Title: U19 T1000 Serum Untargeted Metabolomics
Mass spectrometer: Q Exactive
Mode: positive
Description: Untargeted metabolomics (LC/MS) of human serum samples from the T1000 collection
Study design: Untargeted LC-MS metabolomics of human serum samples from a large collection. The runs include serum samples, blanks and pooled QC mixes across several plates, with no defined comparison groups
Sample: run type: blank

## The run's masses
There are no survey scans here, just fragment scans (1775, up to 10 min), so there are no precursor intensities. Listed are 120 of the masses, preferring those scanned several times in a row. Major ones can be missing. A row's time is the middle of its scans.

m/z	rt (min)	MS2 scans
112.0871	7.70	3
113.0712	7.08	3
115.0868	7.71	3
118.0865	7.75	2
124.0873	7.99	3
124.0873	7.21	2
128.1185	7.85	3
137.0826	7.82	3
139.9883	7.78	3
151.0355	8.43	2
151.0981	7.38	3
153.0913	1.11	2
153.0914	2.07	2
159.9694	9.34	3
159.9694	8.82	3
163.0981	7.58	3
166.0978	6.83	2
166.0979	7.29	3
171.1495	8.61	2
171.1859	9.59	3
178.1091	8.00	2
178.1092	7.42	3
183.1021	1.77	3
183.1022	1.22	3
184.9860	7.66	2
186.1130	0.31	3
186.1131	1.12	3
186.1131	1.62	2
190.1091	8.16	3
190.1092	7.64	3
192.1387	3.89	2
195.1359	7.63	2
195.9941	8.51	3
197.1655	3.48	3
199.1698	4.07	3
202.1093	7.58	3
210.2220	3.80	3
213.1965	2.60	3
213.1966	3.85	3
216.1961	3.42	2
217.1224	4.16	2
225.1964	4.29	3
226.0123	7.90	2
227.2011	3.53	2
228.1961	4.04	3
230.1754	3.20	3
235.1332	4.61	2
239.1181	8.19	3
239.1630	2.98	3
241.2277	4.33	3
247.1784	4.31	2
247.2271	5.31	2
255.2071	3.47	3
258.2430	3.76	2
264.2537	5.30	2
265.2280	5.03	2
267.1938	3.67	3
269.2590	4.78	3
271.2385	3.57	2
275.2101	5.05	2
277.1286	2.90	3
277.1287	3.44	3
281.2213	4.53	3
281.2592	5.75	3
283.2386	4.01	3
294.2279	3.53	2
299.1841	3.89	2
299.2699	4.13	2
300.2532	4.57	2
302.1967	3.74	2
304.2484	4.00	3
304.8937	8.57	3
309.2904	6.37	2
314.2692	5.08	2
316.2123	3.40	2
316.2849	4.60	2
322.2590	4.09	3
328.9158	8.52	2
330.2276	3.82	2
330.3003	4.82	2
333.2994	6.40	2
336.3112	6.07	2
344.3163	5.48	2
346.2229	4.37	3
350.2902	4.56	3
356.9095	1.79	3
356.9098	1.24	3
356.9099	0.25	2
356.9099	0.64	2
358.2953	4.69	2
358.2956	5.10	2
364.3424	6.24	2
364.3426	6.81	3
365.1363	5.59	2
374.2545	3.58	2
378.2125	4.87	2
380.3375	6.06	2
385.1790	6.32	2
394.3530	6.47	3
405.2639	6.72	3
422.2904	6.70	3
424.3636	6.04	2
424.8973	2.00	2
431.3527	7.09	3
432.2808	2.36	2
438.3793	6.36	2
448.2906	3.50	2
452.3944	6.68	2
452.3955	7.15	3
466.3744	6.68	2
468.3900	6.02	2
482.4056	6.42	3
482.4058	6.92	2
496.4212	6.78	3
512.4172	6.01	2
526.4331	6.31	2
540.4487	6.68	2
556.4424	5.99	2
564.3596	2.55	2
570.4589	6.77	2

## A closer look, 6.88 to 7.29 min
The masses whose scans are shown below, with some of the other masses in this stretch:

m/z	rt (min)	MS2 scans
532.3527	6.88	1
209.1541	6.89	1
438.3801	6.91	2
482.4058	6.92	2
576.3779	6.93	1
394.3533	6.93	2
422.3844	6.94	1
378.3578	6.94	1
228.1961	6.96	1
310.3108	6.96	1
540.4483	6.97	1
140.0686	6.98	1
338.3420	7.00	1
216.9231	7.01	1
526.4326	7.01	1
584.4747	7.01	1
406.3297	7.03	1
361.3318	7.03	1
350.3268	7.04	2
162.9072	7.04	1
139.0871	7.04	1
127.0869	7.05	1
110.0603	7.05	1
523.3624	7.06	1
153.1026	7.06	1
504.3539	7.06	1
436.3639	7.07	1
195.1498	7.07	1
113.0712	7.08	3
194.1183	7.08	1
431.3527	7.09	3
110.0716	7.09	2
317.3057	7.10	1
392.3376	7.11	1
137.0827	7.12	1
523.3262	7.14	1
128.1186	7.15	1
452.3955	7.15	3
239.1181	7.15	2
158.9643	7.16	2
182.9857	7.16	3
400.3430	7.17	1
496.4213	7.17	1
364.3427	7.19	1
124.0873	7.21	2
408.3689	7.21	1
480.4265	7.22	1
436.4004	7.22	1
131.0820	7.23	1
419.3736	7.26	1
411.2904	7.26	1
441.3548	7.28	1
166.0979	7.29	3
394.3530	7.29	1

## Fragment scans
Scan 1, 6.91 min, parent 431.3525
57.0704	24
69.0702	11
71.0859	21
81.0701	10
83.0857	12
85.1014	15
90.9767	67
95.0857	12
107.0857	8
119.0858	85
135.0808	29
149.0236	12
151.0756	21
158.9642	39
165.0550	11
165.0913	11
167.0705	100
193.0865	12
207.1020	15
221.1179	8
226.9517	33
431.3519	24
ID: Fragments with one fitting formula: 135.0808 C9H11O+, 119.0858 C9H11+, 107.0857 C8H11+, 95.0857 C7H11+, 85.1014 C6H13+, 83.0857 C6H11+, 81.0701 C6H9+, 71.0859 C5H11+, 69.0702 C5H9+, 57.0704 C4H9+.

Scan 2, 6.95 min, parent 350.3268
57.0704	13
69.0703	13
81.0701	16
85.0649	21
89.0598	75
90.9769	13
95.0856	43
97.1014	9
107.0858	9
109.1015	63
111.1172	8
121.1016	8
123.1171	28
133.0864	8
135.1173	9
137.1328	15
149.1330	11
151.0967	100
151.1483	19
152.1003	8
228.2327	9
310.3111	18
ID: Tentatively 2-[2-(2-tridecoxyethoxy)ethoxy]ethanol, CCCCCCCCCCCCCOCCOCCOCCO or a related isomer (C19H40O4, [M+NH4]+).
Peak assignments: 57.0704 = C4H9+ | 69.0703 = C5H9+ | 81.0701 = C6H9+ | 85.0649 = C5H9O+ | 95.0856 = C7H11+ | 97.1014 = C7H13+ | 107.0858 = C8H11+ | 109.1015 = C8H13+ | 111.1172 = C8H15+ | 121.1016 = C9H13+ | 123.1171 = C9H15+ | 135.1173 = C10H15+ | 137.1328 = C10H17+ | 149.1330 = C11H17+ | 151.0967 = C6H15O4+ loss of C13H29N | 151.1483 = C11H19+
Ranked candidates for C19H40O4 [M+NH4]+: 2-[2-(2-tridecoxyethoxy)ethoxy]ethanol, CCCCCCCCCCCCCOCCOCCOCCO, p=0.38 | 2-[2-(2-tridecan-2-yloxyethoxy)ethoxy]ethanol, CCCCCCCCCCCC(C)OCCOCCOCCO, p=0.05 | 2-[2-[2-(11-methyldodecoxy)ethoxy]ethoxy]ethanol, CC(C)CCCCCCCCCCOCCOCCOCCO, p=0.04 | none of these, p=0.53

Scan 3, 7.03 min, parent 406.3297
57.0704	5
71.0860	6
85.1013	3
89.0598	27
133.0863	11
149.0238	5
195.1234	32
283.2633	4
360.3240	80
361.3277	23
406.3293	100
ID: Likely formula C23H45NO3 ([M+Na]+, ion C23H45NNaO3+). This ion alone may not settle the call.
Peak assignments: 57.0704 = C4H9+ | 71.0860 = C5H11+ | 85.1013 = C6H13+ | 283.2633 = C18H35O2+ loss of C5H10NNaO | 360.3240 = C22H43NNaO+ loss of CH2O2 | 406.3293 = C23H45NNaO3+ precursor

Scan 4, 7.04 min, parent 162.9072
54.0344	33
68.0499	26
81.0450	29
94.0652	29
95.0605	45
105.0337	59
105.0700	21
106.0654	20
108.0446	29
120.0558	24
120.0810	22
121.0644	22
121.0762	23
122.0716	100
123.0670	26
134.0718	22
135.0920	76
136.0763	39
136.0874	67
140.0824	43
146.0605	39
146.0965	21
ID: Unassigned.

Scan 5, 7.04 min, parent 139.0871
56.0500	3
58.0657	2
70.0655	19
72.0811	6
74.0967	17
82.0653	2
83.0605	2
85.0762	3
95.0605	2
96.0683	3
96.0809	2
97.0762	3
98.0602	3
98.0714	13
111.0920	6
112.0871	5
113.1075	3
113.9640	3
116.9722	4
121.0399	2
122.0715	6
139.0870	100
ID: Likely formula C7H10N2O ([M+H]+, ion C7H11N2O+).
Peak assignments: 56.0500 = C3H6N+ loss of C4H5NO | 58.0657 = C3H8N+ loss of C4H3NO | 70.0655 = C4H8N+ loss of C3H3NO | 72.0811 = C4H10N+ loss of C3HNO | 82.0653 = C5H8N+ loss of C2H3NO | 83.0605 = C4H7N2+ loss of C3H4O | 85.0762 = C4H9N2+ loss of C3H2O | 95.0605 = C5H7N2+ loss of C2H4O | 96.0809 = C6H10N+ loss of HNCO | 97.0762 = C5H9N2+ loss of C2H2O | 98.0602 = C5H8NO+ loss of C2H3N | 111.0920 = C6H11N2+ loss of CO | 139.0870 = C7H11N2O+ precursor

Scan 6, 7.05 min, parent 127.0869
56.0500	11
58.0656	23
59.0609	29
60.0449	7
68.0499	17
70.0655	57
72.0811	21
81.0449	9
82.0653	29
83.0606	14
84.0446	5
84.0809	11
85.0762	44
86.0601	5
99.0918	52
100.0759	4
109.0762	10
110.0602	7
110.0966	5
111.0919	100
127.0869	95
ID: Likely formula C6H10N2O ([M+H]+, ion C6H11N2O+).
Peak assignments: 56.0500 = C3H6N+ loss of C3H5NO | 58.0656 = C3H8N+ loss of C3H3NO | 59.0609 = C2H7N2+ loss of C4H4O | 60.0449 = C2H6NO+ loss of C4H5N | 68.0499 = C4H6N+ loss of C2H5NO | 70.0655 = C4H8N+ loss of C2H3NO | 72.0811 = C4H10N+ loss of C2HNO | 81.0449 = C4H5N2+ loss of C2H6O | 82.0653 = C5H8N+ loss of CH3NO | 83.0606 = C4H7N2+ loss of C2H4O | 84.0446 = C4H6NO+ loss of C2H5N | 84.0809 = C5H10N+ loss of HNCO | 85.0762 = C4H9N2+ loss of C2H2O | 86.0601 = C4H8NO+ loss of C2H3N | 99.0918 = C5H11N2+ loss of CO | 100.0759 = C5H10NO+ loss of HCN | 109.0762 = C6H9N2+ loss of H2O | 110.0602 = C6H8NO+ loss of NH3 | 127.0869 = C6H11N2O+ precursor

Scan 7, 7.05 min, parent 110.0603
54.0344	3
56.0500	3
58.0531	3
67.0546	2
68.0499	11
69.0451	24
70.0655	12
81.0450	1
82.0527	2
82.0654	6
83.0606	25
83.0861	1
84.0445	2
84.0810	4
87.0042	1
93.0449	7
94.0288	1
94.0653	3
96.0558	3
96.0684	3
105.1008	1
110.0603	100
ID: The ion is C6H8NO+.

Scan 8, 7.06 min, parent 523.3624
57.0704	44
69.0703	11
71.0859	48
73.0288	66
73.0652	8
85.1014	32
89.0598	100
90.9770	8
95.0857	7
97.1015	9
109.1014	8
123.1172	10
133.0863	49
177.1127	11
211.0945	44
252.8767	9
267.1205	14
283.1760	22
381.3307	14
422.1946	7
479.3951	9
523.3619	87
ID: Ion formula probably C28H52NaO7+.
Peak assignments: 57.0704 = C4H9+ | 69.0703 = C5H9+ | 71.0859 = C5H11+ | 73.0288 = C3H5O2+ | 73.0652 = C4H9O+ | 85.1014 = C6H13+ | 95.0857 = C7H11+ | 97.1015 = C7H13+ | 109.1014 = C8H13+ | 123.1172 = C9H15+ | 211.0945 = C9H16NaO4+ | 267.1205 = C12H20NaO5+ | 283.1760 = C12H27O7+ | 523.3619 = C28H52NaO7+ precursor

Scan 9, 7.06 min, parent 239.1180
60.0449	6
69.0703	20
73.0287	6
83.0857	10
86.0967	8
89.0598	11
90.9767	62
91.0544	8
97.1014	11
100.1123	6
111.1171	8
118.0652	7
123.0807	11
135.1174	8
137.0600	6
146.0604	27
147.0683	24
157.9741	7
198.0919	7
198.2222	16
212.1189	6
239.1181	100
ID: Ion formula probably C15H15N2O+. The call may need more than this one scan.

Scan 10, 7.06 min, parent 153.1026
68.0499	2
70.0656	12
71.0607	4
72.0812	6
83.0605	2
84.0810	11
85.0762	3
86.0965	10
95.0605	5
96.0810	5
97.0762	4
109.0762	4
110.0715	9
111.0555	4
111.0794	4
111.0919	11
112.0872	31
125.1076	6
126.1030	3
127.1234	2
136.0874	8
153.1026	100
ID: Ion formula probably C8H13N2O+.
Peak assignments: 68.0499 = C4H6N+ loss of C4H7NO | 70.0656 = C4H8N+ loss of C4H5NO | 71.0607 = C3H7N2+ loss of C5H6O | 72.0812 = C4H10N+ loss of C4H3NO | 83.0605 = C4H7N2+ loss of C4H6O | 84.0810 = C5H10N+ loss of C3H3NO | 85.0762 = C4H9N2+ loss of C4H4O | 86.0965 = C5H12N+ loss of C3HNO | 95.0605 = C5H7N2+ loss of C3H6O | 96.0810 = C6H10N+ loss of C2H3NO | 97.0762 = C5H9N2+ loss of C3H4O | 109.0762 = C6H9N2+ loss of C2H4O | 111.0555 = C5H7N2O+ loss of C3H6 | 111.0919 = C6H11N2+ loss of C2H2O | 125.1076 = C7H13N2+ loss of CO | 153.1026 = C8H13N2O+ precursor

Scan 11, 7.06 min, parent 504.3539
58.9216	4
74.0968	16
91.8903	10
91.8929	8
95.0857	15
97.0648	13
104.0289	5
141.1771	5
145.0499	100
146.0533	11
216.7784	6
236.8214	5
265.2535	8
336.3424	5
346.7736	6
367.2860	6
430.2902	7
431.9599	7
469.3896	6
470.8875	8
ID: Fragments with one fitting formula: 145.0499 C6H9O4+, 97.0648 C6H9O+, 95.0857 C7H11+, 74.0968 C4H12N+.

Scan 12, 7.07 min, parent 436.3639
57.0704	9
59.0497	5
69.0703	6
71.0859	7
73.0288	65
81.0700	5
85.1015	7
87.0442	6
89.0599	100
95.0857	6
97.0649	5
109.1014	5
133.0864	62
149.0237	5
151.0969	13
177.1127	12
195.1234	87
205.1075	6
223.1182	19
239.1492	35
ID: Likely formula C23H46O6 ([M+NH4]+, ion C23H50NO6+).
Peak assignments: 57.0704 = C4H9+ | 59.0497 = C3H7O+ | 69.0703 = C5H9+ | 71.0859 = C5H11+ | 73.0288 = C3H5O2+ | 81.0700 = C6H9+ | 85.1015 = C6H13+ | 87.0442 = C4H7O2+ | 95.0857 = C7H11+ | 97.0649 = C6H9O+ | 109.1014 = C8H13+ | 151.0969 = C6H15O4+ | 195.1234 = C8H19O5+ | 205.1075 = C9H17O5+ | 223.1182 = C9H19O6+ | 239.1492 = C10H23O6+ loss of C13H27N
Ranked candidates for C23H46O6 [M+NH4]+: CCCCCCCCCCCCCCOCCOCCOCCOCCOC=O (in silico), p=0.21 | none of these, p=0.79

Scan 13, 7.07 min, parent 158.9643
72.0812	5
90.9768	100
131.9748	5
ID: Likely salt cluster ion.

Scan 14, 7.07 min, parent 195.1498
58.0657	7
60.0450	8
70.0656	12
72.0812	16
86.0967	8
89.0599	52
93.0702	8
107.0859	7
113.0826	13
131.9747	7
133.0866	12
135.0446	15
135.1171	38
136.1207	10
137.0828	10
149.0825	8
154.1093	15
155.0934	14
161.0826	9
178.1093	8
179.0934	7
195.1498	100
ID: Ion formula probably C11H19N2O+. The call may need more than this one scan.

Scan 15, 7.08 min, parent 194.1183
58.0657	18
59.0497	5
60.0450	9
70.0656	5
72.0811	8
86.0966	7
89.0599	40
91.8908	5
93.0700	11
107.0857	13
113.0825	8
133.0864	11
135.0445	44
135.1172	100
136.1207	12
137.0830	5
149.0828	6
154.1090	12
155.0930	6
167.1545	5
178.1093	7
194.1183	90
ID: Ion formula probably C11H16NO2+. This scan alone may not settle the call.
Peak assignments: 58.0657 = C3H8N+ loss of C8H8O2 | 59.0497 = C3H7O+ loss of C8H9NO | 60.0450 = C2H6NO+ loss of C9H10O | 70.0656 = C4H8N+ loss of C7H8O2 | 72.0811 = C4H10N+ loss of C7H6O2 | 86.0966 = C5H12N+ loss of C6H4O2 | 93.0700 = C7H9+ loss of C4H7NO2 | 107.0857 = C8H11+ loss of C3H5NO2 | 135.0445 = C8H7O2+ loss of C3H9N | 135.1172 = C10H15+ loss of CHNO2 | 194.1183 = C11H16NO2+ precursor
Ranked candidates: (3-carboxyphenyl)methyl-trimethylazanium, C[N+](C)(C)Cc1cccc(C(=O)O)c1 as [M]+, p=0.24 | (4-carboxyphenyl)methyl-trimethylazanium, C[N+](C)(C)Cc1ccc(C(=O)O)cc1 as [M]+, p=0.13 | 1,3-Benzodioxolylbutanamine, CCC(N)Cc1ccc2c(c1)OCO2 as [M+H]+, p=0.05 | none of these, p=0.58

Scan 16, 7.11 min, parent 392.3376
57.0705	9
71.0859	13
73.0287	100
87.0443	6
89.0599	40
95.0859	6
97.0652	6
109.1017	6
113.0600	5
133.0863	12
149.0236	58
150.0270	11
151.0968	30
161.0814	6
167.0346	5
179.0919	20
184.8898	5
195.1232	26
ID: Likely formula C21H42O5 ([M+NH4]+, ion C21H46NO5+). This scan alone may not settle the call.
Peak assignments: 57.0705 = C4H9+ | 71.0859 = C5H11+ | 73.0287 = C3H5O2+ | 87.0443 = C4H7O2+ | 95.0859 = C7H11+ | 97.0652 = C6H9O+ | 109.1017 = C8H13+ | 113.0600 = C6H9O2+ | 151.0968 = C6H15O4+ | 161.0814 = C7H13O4+ | 179.0919 = C7H15O5+ | 195.1232 = C8H19O5+ loss of C13H27N
Ranked candidates for C21H42O5 [M+NH4]+: CCCCCCCCCCCCCCOCCOCCOCCOC=O (in silico), p=0.11 | none of these, p=0.89

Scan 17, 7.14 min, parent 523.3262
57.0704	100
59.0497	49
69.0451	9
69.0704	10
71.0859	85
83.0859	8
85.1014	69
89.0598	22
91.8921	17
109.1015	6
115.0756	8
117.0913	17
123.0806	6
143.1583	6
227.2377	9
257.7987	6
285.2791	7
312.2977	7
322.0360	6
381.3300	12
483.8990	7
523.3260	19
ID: Likely formula C27H48O8 ([M+Na]+, ion C27H48NaO8+). This scan alone may not settle the call.
Peak assignments: 57.0704 = C4H9+ | 59.0497 = C3H7O+ | 69.0704 = C5H9+ | 71.0859 = C5H11+ | 83.0859 = C6H11+ | 85.1014 = C6H13+ | 109.1015 = C8H13+ | 115.0756 = C6H11O2+ | 117.0913 = C6H13O2+ | 227.2377 = C15H31O+ | 285.2791 = C18H37O2+ | 523.3260 = C27H48NaO8+ precursor
Ranked candidates for C27H48O8 [M+Na]+: 2,3-diacetyloxypropyl 12-acetyloxyoctadecanoate, CCCCCCC(CCCCCCCCCCC(=O)OCC(COC(C)=O)OC(C)=O)OC(C)=O, p=0.14 | CCCCCCCC(CCCCCCCCCC(=O)OCC(COC(C)=O)OC(C)=O)OC(C)=O, p=0.07 | 2,3-diacetyloxypropyl 3-acetyloxyoctadecanoate, CCCCCCCCCCCCCCCC(CC(=O)OCC(COC(C)=O)OC(C)=O)OC(C)=O, p=0.04 | 1,3-diacetyloxypropan-2-yl 12-acetyloxyoctadecanoate, CCCCCCC(CCCCCCCCCCC(=O)OC(COC(C)=O)COC(C)=O)OC(C)=O, p=0.04 | 1,3-diacetyloxypropan-2-yl 9-acetyloxyoctadecanoate, CCCCCCCCCC(CCCCCCCC(=O)OC(COC(C)=O)COC(C)=O)OC(C)=O, p=0.03 | none of these, p=0.68

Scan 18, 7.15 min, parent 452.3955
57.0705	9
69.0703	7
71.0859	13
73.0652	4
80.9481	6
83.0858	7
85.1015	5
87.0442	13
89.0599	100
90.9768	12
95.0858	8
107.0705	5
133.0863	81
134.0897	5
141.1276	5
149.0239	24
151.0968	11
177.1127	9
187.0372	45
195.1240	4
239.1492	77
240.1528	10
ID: Likely formula C24H50O6 ([M+NH4]+, ion C24H54NO6+).
Peak assignments: 57.0705 = C4H9+ | 69.0703 = C5H9+ | 71.0859 = C5H11+ | 73.0652 = C4H9O+ | 83.0858 = C6H11+ | 85.1015 = C6H13+ | 87.0442 = C4H7O2+ | 95.0858 = C7H11+ | 107.0705 = C4H11O3+ | 141.1276 = C9H17O+ | 151.0968 = C6H15O4+ | 195.1240 = C8H19O5+ | 239.1492 = C10H23O6+

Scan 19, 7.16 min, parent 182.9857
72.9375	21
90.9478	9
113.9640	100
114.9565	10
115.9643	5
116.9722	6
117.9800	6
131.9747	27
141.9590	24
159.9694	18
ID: Likely inorganic or metal-containing ion.

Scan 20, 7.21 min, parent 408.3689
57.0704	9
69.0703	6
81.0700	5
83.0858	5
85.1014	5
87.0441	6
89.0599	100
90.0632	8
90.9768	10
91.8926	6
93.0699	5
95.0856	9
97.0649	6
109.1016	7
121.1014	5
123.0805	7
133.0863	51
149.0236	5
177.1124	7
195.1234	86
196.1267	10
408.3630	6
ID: Likely formula C22H46O5 ([M+NH4]+, ion C22H50NO5+). Class: Organooxygen compounds.
Peak assignments: 57.0704 = C4H9+ | 69.0703 = C5H9+ | 81.0700 = C6H9+ | 83.0858 = C6H11+ | 85.1014 = C6H13+ | 87.0441 = C4H7O2+ | 93.0699 = C7H9+ | 95.0856 = C7H11+ | 97.0649 = C6H9O+ | 109.1016 = C8H13+ | 121.1014 = C9H13+ | 195.1234 = C8H19O5+
Ranked candidates for C22H46O5 [M+NH4]+: 2-[2-[2-(2-tetradecoxyethoxy)ethoxy]ethoxy]ethanol, CCCCCCCCCCCCCCOCCOCCOCCOCCO, p=0.29 | CCCCCCCCCCCCC(C)OCCOCCOCCOCCO (in silico), p=0.03 | none of these, p=0.68

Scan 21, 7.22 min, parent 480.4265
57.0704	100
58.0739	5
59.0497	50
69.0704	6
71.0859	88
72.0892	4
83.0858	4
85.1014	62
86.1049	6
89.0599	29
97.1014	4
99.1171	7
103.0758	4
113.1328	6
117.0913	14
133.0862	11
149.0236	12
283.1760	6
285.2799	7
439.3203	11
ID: Tentatively CCCCCCCCCCCCCOCC(C)OCC(C)OCC(C)OCCOCCO or a related isomer (C26H54O6, [M+NH4]+).
Peak assignments: 57.0704 = C4H9+ | 59.0497 = C3H7O+ | 69.0704 = C5H9+ | 71.0859 = C5H11+ | 83.0858 = C6H11+ | 85.1014 = C6H13+ | 97.1014 = C7H13+ | 99.1171 = C7H15+ | 103.0758 = C5H11O2+ | 113.1328 = C8H17+ | 117.0913 = C6H13O2+
Ranked candidates for C26H54O6 [M+NH4]+: CCCCCCCCCCCCCOCC(C)OCC(C)OCC(C)OCCOCCO, p=0.35 | CCCCCCCCCCCCCCOCC(C)OCC(C)OCCOCCOCCO, p=0.05 | none of these, p=0.60

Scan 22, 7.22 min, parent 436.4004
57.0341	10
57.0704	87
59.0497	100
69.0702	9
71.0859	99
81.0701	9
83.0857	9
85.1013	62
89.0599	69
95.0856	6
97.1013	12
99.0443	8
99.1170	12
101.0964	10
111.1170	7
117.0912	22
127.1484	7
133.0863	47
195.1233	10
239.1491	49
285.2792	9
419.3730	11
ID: Tentatively CCCCCCCCCCCCOCC(C)OCC(C)OCC(C)OCC(C)O or a related isomer (C24H50O5, [M+NH4]+).
Peak assignments: 57.0341 = C3H5O+ | 57.0704 = C4H9+ | 59.0497 = C3H7O+ | 69.0702 = C5H9+ | 71.0859 = C5H11+ | 81.0701 = C6H9+ | 83.0857 = C6H11+ | 85.1013 = C6H13+ | 95.0856 = C7H11+ | 97.1013 = C7H13+ | 99.0443 = C5H7O2+ | 99.1170 = C7H15+ | 101.0964 = C6H13O+ | 111.1170 = C8H15+ | 117.0912 = C6H13O2+ | 127.1484 = C9H19+ | 195.1233 = C8H19O5+ | 419.3730 = C24H51O5+ loss of NH3

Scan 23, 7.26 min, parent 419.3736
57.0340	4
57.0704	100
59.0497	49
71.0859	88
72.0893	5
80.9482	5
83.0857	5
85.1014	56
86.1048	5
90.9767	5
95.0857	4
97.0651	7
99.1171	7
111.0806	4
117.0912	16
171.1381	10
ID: Elutes with scan 22, and the two masses fit one molecule, C24H50O5, as [M+NH4]+ there and [M+H]+ here. Tentatively CCCCCCCCCCCCOCC(C)OCC(C)OCC(C)OCC(C)O or a related isomer (C24H50O5, [M+H]+).
Peak assignments: 57.0340 = C3H5O+ | 57.0704 = C4H9+ | 59.0497 = C3H7O+ | 71.0859 = C5H11+ | 83.0857 = C6H11+ | 85.1014 = C6H13+ | 95.0857 = C7H11+ | 97.0651 = C6H9O+ | 99.1171 = C7H15+ | 111.0806 = C7H11O+ | 117.0912 = C6H13O2+ | 171.1381 = C10H19O2+

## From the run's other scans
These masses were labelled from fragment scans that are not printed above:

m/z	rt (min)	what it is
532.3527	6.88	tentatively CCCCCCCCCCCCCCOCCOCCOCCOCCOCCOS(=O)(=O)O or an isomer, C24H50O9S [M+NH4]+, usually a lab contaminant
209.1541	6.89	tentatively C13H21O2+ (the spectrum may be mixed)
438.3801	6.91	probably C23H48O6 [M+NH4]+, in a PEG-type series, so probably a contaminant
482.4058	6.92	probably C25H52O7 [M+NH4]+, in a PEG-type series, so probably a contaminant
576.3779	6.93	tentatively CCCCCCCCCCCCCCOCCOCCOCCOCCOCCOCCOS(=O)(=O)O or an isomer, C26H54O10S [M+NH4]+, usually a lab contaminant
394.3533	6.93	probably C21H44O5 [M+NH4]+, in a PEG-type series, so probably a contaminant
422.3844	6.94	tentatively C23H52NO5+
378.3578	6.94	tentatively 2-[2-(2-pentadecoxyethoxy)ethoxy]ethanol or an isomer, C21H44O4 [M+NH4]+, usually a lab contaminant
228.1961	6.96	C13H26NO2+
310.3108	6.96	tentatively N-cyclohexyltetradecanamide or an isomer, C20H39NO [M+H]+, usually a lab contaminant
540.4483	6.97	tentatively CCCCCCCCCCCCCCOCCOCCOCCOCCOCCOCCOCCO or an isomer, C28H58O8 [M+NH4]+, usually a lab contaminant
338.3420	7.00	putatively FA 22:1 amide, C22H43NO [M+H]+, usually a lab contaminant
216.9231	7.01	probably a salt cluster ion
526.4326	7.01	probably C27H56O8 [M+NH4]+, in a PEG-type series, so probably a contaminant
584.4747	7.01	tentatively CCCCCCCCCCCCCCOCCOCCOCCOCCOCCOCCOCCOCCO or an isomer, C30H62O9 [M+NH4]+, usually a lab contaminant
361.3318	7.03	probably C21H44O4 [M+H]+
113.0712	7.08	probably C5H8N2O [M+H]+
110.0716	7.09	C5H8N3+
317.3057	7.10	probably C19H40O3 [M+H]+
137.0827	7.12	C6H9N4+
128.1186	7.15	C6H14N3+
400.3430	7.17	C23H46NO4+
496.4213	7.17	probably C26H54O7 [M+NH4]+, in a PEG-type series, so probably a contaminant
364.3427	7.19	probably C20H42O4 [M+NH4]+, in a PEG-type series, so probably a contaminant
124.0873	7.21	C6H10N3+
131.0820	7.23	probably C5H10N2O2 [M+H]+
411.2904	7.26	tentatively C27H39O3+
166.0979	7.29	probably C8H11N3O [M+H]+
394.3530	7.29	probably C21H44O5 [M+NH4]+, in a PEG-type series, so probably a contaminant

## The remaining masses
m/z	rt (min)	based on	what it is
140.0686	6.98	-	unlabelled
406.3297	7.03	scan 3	probably C23H45NO3 [M+Na]+
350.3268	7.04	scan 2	tentatively 2-[2-(2-tridecoxyethoxy)ethoxy]ethanol or an isomer, C19H40O4 [M+NH4]+, usually a lab contaminant
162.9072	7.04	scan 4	unlabelled
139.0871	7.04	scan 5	probably C7H10N2O [M+H]+
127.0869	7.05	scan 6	probably C6H10N2O [M+H]+
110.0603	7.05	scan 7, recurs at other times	probably C6H8NO+ (perhaps background, or a peak's tail)
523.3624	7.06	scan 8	tentatively C28H52NaO7+
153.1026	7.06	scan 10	tentatively C8H13N2O+
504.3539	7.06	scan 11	unlabelled
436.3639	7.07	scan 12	probably C23H46O6 [M+NH4]+
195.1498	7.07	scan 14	tentatively C11H19N2O+
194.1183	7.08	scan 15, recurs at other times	tentatively C11H16NO2+ (perhaps background, or a peak's tail)
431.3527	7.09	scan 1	unlabelled
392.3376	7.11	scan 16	probably C21H42O5 [M+NH4]+
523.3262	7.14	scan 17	probably C27H48O8 [M+Na]+
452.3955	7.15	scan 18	probably C24H50O6 [M+NH4]+, in a PEG-type series, so probably a contaminant
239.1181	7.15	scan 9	tentatively C15H15N2O+
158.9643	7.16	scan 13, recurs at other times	probably a salt cluster ion (perhaps background, or a peak's tail)
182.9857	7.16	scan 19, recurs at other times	probably an inorganic or metal-containing ion (perhaps background, or a peak's tail)
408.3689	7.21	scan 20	probably C22H46O5 [M+NH4]+, in a PEG-type series, so probably a contaminant
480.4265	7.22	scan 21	tentatively CCCCCCCCCCCCCOCC(C)OCC(C)OCC(C)OCCOCCO or an isomer, C26H54O6 [M+NH4]+, usually a lab contaminant
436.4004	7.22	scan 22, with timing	probably [M+NH4]+ of the molecule that gives 419.3736 (tentatively CCCCCCCCCCCCOCC(C)OCC(C)OCC(C)OCC(C)O or an isomer), usually a lab contaminant
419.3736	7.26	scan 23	tentatively CCCCCCCCCCCCOCC(C)OCC(C)OCC(C)OCC(C)O or an isomer, C24H50O5 [M+H]+, usually a lab contaminant
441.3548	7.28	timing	probably [M+Na]+ of the molecule that gives 419.3736 (tentatively CCCCCCCCCCCCOCC(C)OCC(C)OCC(C)OCC(C)O or an isomer), usually a lab contaminant

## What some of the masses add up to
- At 7.26 min, 3 masses probably come from one molecule, tentatively CCCCCCCCCCCCOCC(C)OCC(C)OCC(C)OCC(C)O or an isomer (C24H50O5), usually a lab contaminant: 419.3736 [M+H]+, 441.3548 [M+Na]+ and 436.4004 [M+NH4]+.